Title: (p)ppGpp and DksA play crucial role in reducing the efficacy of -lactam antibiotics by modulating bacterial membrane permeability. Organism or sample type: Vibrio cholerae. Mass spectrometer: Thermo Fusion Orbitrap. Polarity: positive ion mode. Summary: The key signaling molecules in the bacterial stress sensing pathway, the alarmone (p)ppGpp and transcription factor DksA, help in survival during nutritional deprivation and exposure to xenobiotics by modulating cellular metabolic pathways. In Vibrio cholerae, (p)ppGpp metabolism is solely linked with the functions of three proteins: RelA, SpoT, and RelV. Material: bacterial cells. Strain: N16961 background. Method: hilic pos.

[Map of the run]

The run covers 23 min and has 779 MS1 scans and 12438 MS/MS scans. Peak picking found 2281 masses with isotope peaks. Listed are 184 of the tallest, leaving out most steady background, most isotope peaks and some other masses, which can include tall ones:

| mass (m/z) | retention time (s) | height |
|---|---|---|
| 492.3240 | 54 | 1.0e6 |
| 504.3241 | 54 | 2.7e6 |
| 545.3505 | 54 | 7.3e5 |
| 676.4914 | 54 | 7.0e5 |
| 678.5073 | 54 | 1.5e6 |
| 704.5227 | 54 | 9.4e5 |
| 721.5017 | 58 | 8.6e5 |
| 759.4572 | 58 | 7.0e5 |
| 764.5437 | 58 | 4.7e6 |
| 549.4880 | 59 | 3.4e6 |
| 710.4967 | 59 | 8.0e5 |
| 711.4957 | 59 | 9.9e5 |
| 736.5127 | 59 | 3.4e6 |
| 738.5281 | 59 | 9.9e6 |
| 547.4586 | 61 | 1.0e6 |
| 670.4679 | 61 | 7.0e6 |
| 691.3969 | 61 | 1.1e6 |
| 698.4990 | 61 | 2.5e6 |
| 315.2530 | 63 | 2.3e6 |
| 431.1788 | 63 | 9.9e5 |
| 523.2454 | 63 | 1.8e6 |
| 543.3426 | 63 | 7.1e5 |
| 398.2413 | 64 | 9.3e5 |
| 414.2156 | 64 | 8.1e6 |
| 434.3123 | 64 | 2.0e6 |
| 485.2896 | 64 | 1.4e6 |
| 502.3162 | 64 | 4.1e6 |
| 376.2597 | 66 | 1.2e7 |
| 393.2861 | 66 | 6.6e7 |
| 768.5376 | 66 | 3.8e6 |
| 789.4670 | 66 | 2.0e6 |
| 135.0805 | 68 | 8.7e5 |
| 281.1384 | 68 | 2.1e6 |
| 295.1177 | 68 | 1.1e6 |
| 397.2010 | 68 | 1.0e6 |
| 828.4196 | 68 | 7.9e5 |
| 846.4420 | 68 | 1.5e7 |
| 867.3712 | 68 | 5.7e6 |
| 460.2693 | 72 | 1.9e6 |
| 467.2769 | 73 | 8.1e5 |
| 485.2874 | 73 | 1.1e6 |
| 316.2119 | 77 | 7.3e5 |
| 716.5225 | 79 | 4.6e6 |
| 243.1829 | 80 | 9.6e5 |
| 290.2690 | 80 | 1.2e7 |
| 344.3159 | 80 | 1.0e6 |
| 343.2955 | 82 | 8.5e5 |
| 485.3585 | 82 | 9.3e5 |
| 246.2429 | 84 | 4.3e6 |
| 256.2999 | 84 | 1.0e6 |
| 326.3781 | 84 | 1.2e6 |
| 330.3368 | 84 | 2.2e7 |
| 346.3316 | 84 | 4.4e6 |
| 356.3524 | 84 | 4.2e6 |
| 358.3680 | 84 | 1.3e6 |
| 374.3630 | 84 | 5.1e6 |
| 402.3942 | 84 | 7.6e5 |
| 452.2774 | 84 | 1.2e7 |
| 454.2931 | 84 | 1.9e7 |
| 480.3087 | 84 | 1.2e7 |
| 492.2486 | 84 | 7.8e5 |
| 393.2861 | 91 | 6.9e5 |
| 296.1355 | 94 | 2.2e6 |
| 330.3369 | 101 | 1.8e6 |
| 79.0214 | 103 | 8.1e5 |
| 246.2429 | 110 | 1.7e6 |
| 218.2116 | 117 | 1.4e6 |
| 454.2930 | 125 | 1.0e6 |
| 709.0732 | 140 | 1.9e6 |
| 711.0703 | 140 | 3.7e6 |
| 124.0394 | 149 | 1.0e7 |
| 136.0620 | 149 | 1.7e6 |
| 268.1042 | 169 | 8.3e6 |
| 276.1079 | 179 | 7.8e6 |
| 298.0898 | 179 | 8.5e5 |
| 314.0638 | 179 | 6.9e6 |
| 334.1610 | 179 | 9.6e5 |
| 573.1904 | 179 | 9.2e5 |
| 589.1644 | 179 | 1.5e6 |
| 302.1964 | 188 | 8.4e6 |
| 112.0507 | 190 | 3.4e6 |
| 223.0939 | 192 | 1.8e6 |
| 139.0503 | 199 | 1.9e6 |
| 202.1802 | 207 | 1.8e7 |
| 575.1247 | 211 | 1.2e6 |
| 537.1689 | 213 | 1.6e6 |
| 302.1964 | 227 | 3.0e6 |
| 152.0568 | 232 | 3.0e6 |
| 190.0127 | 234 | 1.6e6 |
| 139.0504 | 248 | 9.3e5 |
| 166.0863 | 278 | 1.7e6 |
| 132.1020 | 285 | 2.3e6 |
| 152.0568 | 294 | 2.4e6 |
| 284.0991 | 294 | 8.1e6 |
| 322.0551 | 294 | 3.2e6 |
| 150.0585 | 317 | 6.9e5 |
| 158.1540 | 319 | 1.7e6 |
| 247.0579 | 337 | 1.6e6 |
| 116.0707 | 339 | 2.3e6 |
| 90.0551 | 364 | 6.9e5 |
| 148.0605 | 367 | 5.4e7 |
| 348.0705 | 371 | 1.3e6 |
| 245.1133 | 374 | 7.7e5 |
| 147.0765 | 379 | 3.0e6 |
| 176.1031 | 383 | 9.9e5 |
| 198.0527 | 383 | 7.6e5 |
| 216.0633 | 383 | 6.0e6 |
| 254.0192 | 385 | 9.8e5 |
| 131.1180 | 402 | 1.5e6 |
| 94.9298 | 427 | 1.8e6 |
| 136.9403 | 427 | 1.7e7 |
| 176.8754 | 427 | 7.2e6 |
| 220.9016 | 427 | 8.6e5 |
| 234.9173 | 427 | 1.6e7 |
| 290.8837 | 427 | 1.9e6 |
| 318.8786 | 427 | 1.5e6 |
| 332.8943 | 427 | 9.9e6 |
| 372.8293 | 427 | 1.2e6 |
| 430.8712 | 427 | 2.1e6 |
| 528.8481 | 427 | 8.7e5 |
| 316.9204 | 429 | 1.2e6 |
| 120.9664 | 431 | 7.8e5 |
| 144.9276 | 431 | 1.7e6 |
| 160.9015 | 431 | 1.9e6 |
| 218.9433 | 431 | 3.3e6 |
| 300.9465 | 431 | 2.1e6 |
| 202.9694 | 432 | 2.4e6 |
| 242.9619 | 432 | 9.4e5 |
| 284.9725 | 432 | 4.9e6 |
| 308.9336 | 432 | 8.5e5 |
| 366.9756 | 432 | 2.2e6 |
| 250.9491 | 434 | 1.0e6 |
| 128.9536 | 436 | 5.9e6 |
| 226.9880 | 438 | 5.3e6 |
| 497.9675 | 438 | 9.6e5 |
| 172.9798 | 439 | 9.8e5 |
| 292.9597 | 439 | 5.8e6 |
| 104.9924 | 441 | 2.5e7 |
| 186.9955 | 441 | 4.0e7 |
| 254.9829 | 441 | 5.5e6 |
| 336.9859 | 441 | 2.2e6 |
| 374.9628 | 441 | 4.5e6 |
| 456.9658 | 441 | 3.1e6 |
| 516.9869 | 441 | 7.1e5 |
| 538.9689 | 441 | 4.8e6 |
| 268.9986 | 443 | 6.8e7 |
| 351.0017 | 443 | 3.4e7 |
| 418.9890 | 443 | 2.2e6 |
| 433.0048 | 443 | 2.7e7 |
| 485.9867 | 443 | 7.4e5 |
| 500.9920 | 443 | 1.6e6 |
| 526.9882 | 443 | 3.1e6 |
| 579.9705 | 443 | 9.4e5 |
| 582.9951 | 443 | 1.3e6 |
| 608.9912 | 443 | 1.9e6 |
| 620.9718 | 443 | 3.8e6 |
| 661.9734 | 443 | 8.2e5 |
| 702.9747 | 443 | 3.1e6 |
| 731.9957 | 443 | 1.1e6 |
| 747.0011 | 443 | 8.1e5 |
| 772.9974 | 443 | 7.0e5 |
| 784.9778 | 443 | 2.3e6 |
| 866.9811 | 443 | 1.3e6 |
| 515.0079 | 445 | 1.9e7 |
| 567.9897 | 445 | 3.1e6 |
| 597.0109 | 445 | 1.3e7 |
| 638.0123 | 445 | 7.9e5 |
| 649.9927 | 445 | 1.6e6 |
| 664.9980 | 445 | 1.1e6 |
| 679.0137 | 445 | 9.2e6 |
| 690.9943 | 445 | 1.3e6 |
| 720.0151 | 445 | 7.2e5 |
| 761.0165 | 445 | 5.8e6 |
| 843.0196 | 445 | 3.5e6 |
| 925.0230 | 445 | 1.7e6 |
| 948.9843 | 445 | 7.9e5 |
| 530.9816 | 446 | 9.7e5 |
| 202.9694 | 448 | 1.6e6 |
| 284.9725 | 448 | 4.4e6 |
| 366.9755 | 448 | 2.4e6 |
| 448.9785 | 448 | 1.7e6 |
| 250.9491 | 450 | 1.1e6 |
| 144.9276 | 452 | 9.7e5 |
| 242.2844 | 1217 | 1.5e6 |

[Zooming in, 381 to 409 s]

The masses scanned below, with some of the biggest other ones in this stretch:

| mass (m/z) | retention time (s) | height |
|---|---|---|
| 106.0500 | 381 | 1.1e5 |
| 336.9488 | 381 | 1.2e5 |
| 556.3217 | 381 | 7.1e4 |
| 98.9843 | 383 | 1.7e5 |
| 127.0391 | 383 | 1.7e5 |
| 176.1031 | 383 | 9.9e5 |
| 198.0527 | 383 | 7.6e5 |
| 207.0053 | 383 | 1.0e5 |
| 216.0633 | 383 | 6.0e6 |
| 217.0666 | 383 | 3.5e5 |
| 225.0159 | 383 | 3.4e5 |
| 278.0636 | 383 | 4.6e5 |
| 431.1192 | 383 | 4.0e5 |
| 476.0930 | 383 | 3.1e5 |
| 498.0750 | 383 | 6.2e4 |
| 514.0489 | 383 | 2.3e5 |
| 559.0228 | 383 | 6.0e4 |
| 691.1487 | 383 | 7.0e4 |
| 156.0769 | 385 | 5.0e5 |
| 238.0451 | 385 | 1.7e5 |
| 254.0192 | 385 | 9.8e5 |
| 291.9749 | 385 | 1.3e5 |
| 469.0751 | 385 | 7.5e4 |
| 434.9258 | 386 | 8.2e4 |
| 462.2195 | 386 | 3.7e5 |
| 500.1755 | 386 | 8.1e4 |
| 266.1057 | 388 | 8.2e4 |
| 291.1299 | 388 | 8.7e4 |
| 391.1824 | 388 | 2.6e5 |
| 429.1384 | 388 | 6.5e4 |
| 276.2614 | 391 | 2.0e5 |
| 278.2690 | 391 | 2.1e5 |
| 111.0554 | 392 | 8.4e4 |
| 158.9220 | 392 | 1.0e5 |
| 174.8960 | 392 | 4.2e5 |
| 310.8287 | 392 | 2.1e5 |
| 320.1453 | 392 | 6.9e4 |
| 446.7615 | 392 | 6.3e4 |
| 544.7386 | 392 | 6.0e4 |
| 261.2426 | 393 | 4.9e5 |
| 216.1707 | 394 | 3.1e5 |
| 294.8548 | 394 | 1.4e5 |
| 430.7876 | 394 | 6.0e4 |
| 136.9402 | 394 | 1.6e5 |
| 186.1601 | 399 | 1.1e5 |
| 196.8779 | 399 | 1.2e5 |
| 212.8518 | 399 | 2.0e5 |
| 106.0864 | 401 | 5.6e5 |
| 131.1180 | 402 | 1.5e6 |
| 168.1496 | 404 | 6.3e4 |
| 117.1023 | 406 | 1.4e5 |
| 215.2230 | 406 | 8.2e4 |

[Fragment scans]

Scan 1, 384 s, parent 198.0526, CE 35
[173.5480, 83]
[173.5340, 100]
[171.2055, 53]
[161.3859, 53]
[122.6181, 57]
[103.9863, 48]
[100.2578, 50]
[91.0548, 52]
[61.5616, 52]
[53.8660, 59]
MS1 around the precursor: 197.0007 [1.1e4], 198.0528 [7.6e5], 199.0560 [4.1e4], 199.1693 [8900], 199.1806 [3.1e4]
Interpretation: Ion formula C5H13NO5P+; adduct and structure open. Another ion of the same compound would help confirm this. Much of the strong signal is not assigned to this ion.

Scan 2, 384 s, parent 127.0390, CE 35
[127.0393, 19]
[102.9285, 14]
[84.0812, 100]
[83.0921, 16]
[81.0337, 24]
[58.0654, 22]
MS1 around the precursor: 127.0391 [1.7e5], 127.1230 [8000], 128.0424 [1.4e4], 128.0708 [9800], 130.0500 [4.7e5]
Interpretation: Losses from the precursor: CH2O2 to 81.0337.

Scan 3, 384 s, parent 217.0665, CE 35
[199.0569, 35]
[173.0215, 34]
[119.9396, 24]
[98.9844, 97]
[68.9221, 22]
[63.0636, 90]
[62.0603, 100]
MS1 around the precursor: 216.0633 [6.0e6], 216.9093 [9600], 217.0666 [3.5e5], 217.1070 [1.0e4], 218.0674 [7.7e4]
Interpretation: Likely glycerol-3-phosphoethanolamine, NCCOP(=O)(O)OCC(O)CO (C5H14NO6P, [M+H]+). Confidence 0.81. Likely class: Glycerophospholipids. What was isolated is the M+1 isotope of that ion.

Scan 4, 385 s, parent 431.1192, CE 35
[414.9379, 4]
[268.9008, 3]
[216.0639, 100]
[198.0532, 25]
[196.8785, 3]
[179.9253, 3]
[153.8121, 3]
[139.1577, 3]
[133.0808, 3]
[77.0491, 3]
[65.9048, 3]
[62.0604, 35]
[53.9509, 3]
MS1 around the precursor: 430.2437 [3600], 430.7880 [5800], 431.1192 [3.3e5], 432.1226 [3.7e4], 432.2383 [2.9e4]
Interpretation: Best ion formula, uncertain: C10H29N2O12P2+. Confidence 0.84. Likely class: Glycerophospholipids.
Annotated peaks: 62.0604 C2H8NO+; 198.0532 C5H13NO5P+; 216.0639 C5H15NO6P+

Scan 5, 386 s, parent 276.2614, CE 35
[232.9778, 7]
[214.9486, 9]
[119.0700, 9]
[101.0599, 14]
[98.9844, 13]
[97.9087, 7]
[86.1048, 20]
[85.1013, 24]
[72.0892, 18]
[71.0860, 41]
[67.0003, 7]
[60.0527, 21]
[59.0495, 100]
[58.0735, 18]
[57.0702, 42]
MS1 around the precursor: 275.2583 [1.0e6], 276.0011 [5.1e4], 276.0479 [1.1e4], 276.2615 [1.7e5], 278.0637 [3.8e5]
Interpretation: Likely formula C16H34O3 ([M+H]+, ion C16H35O3+). What was isolated is the M+1 isotope of that ion. Confidence 0.92.

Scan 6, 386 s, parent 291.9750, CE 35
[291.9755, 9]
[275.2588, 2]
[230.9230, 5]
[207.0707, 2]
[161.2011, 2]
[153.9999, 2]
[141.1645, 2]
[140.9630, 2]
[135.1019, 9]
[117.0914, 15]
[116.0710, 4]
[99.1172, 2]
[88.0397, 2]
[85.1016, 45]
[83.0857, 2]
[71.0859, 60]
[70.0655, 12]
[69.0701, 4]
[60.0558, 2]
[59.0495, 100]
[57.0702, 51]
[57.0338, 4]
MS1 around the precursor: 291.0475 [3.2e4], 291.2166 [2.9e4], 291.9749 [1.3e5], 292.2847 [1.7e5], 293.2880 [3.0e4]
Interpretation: Unknown. The spectrum may be mixed.

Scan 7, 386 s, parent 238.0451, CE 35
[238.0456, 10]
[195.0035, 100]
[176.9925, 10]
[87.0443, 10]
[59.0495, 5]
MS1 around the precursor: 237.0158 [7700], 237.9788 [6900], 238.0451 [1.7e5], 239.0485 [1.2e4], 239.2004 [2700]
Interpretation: Tentatively glycerol-3-phosphoethanolamine, NCCOP(=O)(O)OCC(O)CO (C5H14NO6P, [M+Na]+). Confidence 0.62. Likely class: Glycerophospholipids.
Structure candidates for C5H14NO6P [M+Na]+, most likely first: glycerol-3-phosphoethanolamine, NCCOP(=O)(O)OCC(O)CO (0.62); something else (0.38)
Annotated peaks: 59.0495 C3H7O+; 87.0443 C4H7O2+; 176.9925 C3H7NaO5P+ (loss of C2H7NO); 195.0035 C3H9NaO6P+ (loss of C2H5N); 238.0456 precursor

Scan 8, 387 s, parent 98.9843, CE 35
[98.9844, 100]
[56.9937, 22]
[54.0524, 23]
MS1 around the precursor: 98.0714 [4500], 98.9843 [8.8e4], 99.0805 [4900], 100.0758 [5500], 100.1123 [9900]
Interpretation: Best ion formula, uncertain: H4O4P+. May be an in-source fragment.

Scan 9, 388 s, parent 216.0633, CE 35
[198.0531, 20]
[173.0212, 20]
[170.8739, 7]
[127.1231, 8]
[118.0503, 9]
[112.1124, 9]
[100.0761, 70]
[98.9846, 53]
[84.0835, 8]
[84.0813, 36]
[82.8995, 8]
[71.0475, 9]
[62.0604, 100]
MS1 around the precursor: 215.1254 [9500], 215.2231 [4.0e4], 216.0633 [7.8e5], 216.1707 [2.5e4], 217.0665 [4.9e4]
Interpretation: Comes out with scan 7, and together they fit one molecule, C5H14NO6P, as [M+Na]+ there and [M+H]+ here. Tentatively glycerol-3-phosphoethanolamine, NCCOP(=O)(O)OCC(O)CO (C5H14NO6P, [M+H]+). Confidence 0.70. Likely class: Glycerophospholipids.
Structure candidates for C5H14NO6P [M+H]+, most likely first: glycerol-3-phosphoethanolamine, NCCOP(=O)(O)OCC(O)CO (0.70); something else (0.30)
Annotated peaks: 62.0604 C2H8NO+; 84.0813 C5H10N+; 98.9846 H4O4P+; 100.0761 C5H10NO+; 118.0503 C4H8NO3+; 173.0212 C3H10O6P+ (loss of C2H5N); 198.0531 C5H13NO5P+ (loss of H2O)

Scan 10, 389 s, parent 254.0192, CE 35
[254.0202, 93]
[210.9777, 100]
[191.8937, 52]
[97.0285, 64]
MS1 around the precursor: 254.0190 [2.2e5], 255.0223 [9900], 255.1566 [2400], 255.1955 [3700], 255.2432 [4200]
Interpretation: Comes out with scan 7, and the two masses fit one molecule, C5H14NO6P, as [M+Na]+ there and [M+K]+ here. Tentatively glycerol-3-phosphoethanolamine, NCCOP(=O)(O)OCC(O)CO (C5H14NO6P, [M+K]+). Confidence 0.66. Likely class: Glycerophospholipids. Another ion of the same compound would help confirm this.
Annotated peaks: 97.0285 C5H5O2+; 210.9777 C3H9KO6P+ (loss of C2H5N); 254.0202 precursor

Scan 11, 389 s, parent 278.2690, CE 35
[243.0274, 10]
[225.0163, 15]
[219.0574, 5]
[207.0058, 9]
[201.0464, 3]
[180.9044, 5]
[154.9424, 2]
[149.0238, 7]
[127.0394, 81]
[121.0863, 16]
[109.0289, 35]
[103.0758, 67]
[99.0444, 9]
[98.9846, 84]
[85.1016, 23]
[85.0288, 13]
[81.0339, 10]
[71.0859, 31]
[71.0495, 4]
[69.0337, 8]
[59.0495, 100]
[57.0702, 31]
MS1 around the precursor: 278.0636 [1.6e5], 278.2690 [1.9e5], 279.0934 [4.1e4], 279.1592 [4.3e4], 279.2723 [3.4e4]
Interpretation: Best ion formula, uncertain: C15H36NO3+. Confidence 0.54.
Structure candidates for C15H32O3 [M+NH4]+, most likely first: 1-[2-(2-methoxyethoxy)ethoxy]decane, CCCCCCCCCCOCCOCCOC (0.41); something else (0.59)
Annotated peaks: 57.0702 C4H9+; 59.0495 C3H7O+; 69.0337 C4H5O+; 71.0859 C5H11+; 85.1016 C6H13+; 103.0758 C5H11O2+; 121.0863 C5H13O3+

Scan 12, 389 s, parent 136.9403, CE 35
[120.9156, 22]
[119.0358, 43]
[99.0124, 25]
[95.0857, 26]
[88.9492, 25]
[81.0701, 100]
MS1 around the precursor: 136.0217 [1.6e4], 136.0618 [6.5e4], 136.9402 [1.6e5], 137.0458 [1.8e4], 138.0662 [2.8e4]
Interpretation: Unknown.

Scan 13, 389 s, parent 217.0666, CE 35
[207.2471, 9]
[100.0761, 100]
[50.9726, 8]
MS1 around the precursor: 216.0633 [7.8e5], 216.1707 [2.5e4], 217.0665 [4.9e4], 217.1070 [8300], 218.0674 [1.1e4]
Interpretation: Likely formula C5H14NO6P ([M+H]+, ion C5H15NO6P+). What was isolated is the M+1 isotope of that ion. Confidence 0.79.

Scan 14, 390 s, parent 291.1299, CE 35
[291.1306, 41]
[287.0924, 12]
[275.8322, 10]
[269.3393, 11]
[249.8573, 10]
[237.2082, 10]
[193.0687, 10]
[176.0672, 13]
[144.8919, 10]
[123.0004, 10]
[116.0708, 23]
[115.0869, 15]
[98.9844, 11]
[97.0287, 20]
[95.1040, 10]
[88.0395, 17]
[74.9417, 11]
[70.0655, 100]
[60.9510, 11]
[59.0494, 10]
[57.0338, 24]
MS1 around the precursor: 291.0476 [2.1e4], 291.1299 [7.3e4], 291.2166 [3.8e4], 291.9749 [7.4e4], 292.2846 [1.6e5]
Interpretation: Tentatively Argininosuccinic acid, N=C(NCCCC(N)C(=O)O)NC(CC(=O)O)C(=O)O or a related isomer (C10H18N4O6, [M+H]+). Confidence 0.65. Likely class: Carboxylic acids and derivatives.
Structure candidates for C10H18N4O6 [M+H]+, most likely first: Argininosuccinic acid, N=C(NCCCC(N)C(=O)O)NC(CC(=O)O)C(=O)O (0.43); something else (0.57)
Annotated peaks: 57.0338 C3H5O+; 59.0494 C3H7O+; 70.0655 C4H8N+; 88.0395 C3H6NO2+; 97.0287 C5H5O2+; 115.0869 C5H11N2O+; 116.0708 C5H10NO2+; 176.0672 C5H10N3O4+; 291.1306 precursor

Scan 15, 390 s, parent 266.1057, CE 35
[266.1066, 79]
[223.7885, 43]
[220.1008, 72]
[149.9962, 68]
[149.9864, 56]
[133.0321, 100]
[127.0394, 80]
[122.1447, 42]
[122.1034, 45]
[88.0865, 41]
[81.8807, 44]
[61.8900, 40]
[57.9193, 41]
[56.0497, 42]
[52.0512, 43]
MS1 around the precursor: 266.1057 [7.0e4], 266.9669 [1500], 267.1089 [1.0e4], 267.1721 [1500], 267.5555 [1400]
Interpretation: Ion formula C10H20NO5S+; adduct and structure open. A better scan would help confirm this.

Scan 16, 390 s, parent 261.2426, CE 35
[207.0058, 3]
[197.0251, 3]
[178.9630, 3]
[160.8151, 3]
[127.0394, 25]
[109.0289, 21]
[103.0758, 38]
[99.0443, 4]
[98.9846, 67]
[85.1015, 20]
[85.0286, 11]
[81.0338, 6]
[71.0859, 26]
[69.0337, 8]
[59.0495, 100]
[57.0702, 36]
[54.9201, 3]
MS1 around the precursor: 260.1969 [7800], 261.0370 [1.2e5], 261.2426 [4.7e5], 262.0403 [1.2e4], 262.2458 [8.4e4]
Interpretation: Tentatively 1-[2-(2-methoxyethoxy)ethoxy]decane, CCCCCCCCCCOCCOCCOC or a related isomer (C15H32O3, [M+H]+). Confidence 0.63. Likely class: Organooxygen compounds.
Annotated peaks: 57.0702 C4H9+; 59.0495 C3H7O+; 69.0337 C4H5O+; 71.0859 C5H11+; 85.1015 C6H13+; 103.0758 C5H11O2+

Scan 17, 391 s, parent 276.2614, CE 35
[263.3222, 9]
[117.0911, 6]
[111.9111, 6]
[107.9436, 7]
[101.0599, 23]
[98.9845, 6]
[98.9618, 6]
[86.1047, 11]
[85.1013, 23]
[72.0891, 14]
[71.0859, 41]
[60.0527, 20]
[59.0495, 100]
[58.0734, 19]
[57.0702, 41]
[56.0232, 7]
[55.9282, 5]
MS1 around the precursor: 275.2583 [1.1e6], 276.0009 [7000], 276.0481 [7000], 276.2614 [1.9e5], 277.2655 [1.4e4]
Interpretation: Likely formula C16H34O3 ([M+H]+, ion C16H35O3+). What was isolated is the M+1 isotope of that ion. Confidence 0.92.

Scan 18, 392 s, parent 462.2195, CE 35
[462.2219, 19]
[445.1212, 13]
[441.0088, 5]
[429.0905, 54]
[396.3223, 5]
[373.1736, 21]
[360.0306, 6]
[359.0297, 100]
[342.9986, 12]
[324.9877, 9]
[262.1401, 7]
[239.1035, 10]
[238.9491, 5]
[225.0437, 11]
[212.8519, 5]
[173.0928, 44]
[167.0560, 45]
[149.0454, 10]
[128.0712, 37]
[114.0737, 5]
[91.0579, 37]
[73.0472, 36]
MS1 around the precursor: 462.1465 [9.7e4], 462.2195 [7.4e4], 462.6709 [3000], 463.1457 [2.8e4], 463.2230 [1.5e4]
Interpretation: Reads as siloxane background ion. Confidence 0.95. The spectrum may be mixed.

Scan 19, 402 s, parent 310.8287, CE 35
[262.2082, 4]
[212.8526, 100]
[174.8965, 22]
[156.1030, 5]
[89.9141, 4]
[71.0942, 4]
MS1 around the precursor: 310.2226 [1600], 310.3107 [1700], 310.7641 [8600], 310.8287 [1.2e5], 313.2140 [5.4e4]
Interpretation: Reads as inorganic or metal-containing ion. A better scan would help confirm this. Confidence 0.78.

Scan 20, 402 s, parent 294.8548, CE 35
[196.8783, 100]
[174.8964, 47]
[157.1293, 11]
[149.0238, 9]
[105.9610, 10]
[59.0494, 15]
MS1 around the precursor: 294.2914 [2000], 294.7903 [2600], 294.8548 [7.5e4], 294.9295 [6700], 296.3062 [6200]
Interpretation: Reads as inorganic or metal-containing ion. A better scan would help confirm this. Confidence 0.78.

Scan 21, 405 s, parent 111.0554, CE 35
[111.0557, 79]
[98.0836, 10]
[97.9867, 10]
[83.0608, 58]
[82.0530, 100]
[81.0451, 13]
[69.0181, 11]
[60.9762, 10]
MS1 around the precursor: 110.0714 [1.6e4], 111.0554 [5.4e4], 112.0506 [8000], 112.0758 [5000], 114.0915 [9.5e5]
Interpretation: Likely Imidazole-4-acetaldehyde, O=CCc1c[nH]cn1 (C5H6N2O, [M+H]+). Confidence 0.81. Likely class: Azoles.
Structure candidates for C5H6N2O [M+H]+, most likely first: Imidazole-4-acetaldehyde, O=CCc1c[nH]cn1 (0.81); something else (0.19)
Annotated peaks: 81.0451 C4H5N2+ (loss of CH2O); 83.0608 C4H7N2+ (loss of CO); 111.0557 precursor

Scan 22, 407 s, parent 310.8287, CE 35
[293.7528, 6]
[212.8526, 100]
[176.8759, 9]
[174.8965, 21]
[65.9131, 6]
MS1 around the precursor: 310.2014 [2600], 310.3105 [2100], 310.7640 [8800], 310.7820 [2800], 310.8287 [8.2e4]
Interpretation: Reads as inorganic or metal-containing ion. A better scan would help confirm this. Confidence 0.78.

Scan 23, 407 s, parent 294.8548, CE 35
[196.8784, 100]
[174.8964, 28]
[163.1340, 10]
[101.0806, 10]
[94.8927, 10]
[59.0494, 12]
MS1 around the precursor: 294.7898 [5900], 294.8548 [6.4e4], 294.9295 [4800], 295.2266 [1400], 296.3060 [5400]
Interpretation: Reads as inorganic or metal-containing ion. A better scan would help confirm this. Confidence 0.78.

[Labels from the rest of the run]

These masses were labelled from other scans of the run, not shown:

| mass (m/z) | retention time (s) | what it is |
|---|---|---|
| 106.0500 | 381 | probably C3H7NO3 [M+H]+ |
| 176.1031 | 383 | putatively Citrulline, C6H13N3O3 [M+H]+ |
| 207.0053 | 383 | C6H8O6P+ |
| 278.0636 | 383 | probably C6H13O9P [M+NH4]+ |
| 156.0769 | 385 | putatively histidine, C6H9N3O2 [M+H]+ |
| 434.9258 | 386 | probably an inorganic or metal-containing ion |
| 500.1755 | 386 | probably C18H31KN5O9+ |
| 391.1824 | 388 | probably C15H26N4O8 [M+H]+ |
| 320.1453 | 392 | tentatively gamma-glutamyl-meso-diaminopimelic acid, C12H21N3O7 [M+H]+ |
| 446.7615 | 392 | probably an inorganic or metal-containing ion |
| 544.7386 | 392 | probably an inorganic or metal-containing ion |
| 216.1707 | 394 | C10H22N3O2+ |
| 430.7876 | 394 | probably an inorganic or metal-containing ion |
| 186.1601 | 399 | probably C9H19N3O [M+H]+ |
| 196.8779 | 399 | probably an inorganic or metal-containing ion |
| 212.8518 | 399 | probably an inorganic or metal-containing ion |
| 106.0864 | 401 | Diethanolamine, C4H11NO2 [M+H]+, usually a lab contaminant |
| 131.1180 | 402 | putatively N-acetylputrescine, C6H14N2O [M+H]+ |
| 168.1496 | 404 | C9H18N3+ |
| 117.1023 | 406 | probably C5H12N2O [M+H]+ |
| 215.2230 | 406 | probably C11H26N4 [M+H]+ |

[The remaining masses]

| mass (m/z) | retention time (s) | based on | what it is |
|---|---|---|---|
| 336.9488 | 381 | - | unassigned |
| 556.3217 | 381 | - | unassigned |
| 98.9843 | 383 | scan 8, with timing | H4O4P+, probably an in-source fragment of the molecule that gives 216.0633 (tentatively glycerol-3-phosphoethanolamine) |
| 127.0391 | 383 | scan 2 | unassigned |
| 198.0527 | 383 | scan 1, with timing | C5H13NO5P+, probably an in-source fragment of the molecule that gives 216.0633 (tentatively glycerol-3-phosphoethanolamine) |
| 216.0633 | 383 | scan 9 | tentatively glycerol-3-phosphoethanolamine, C5H14NO6P [M+H]+ |
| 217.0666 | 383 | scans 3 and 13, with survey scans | probably an isotope peak of 216.0633 |
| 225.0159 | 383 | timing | probably [M+H-2H2O]+ of the molecule that gives 278.0636 (C6H13O9P) |
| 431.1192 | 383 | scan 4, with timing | probably [2M+H]+ of the molecule that gives 216.0633 (tentatively glycerol-3-phosphoethanolamine) |
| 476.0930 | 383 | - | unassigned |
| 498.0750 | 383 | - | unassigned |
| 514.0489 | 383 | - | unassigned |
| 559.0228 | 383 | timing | probably [2M+K]+ of the molecule that gives 278.0636 (C6H13O9P) |
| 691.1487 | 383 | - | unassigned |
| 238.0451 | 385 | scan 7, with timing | probably [M+Na]+ of the molecule that gives 216.0633 (tentatively glycerol-3-phosphoethanolamine) |
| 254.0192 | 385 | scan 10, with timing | probably [M+K]+ of the molecule that gives 216.0633 (tentatively glycerol-3-phosphoethanolamine) |
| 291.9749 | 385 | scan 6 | unassigned |
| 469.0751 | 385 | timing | probably [2M+K]+ of the molecule that gives 216.0633 (tentatively glycerol-3-phosphoethanolamine) |
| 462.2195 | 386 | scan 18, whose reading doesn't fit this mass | unassigned |
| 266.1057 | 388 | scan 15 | probably C10H20NO5S+ |
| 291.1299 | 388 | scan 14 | tentatively Argininosuccinic acid or an isomer, C10H18N4O6 [M+H]+ |
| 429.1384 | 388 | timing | probably [M+K]+ of the molecule that gives 391.1824 (C15H26N4O8) |
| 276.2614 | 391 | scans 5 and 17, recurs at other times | perhaps an isotope peak of C16H35O3+ (perhaps background, or a peak's tail) |
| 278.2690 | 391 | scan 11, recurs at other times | tentatively C15H36NO3+ (perhaps background, or a peak's tail) |
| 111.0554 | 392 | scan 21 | likely Imidazole-4-acetaldehyde, C5H6N2O [M+H]+ |
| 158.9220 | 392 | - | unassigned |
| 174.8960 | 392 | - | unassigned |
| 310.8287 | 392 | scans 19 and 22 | probably an inorganic or metal-containing ion |
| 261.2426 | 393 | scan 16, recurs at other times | tentatively 1-[2-(2-methoxyethoxy)ethoxy]decane or an isomer, C15H32O3 [M+H]+, usually a lab contaminant (perhaps background, or a peak's tail) |
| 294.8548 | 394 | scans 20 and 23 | probably an inorganic or metal-containing ion |
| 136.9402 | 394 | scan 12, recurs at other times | unassigned (perhaps background, or a peak's tail) |

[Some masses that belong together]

- At 383 s, 7 masses probably come from one molecule, tentatively glycerol-3-phosphoethanolamine (C5H14NO6P): 216.0633 [M+H]+, 238.0451 [M+Na]+, 254.0192 [M+K]+, 431.1192 [2M+H]+, 469.0751 [2M+K]+, 98.9843 fragment and 198.0527 fragment.
- At 383 s, 3 masses probably come from one molecule, C6H13O9P: 278.0636 [M+NH4]+, 225.0159 [M+H-2H2O]+ and 559.0228 [2M+K]+.
- At 388 s, 2 masses probably come from one molecule, C15H26N4O8: 391.1824 [M+H]+ and 429.1384 [M+K]+.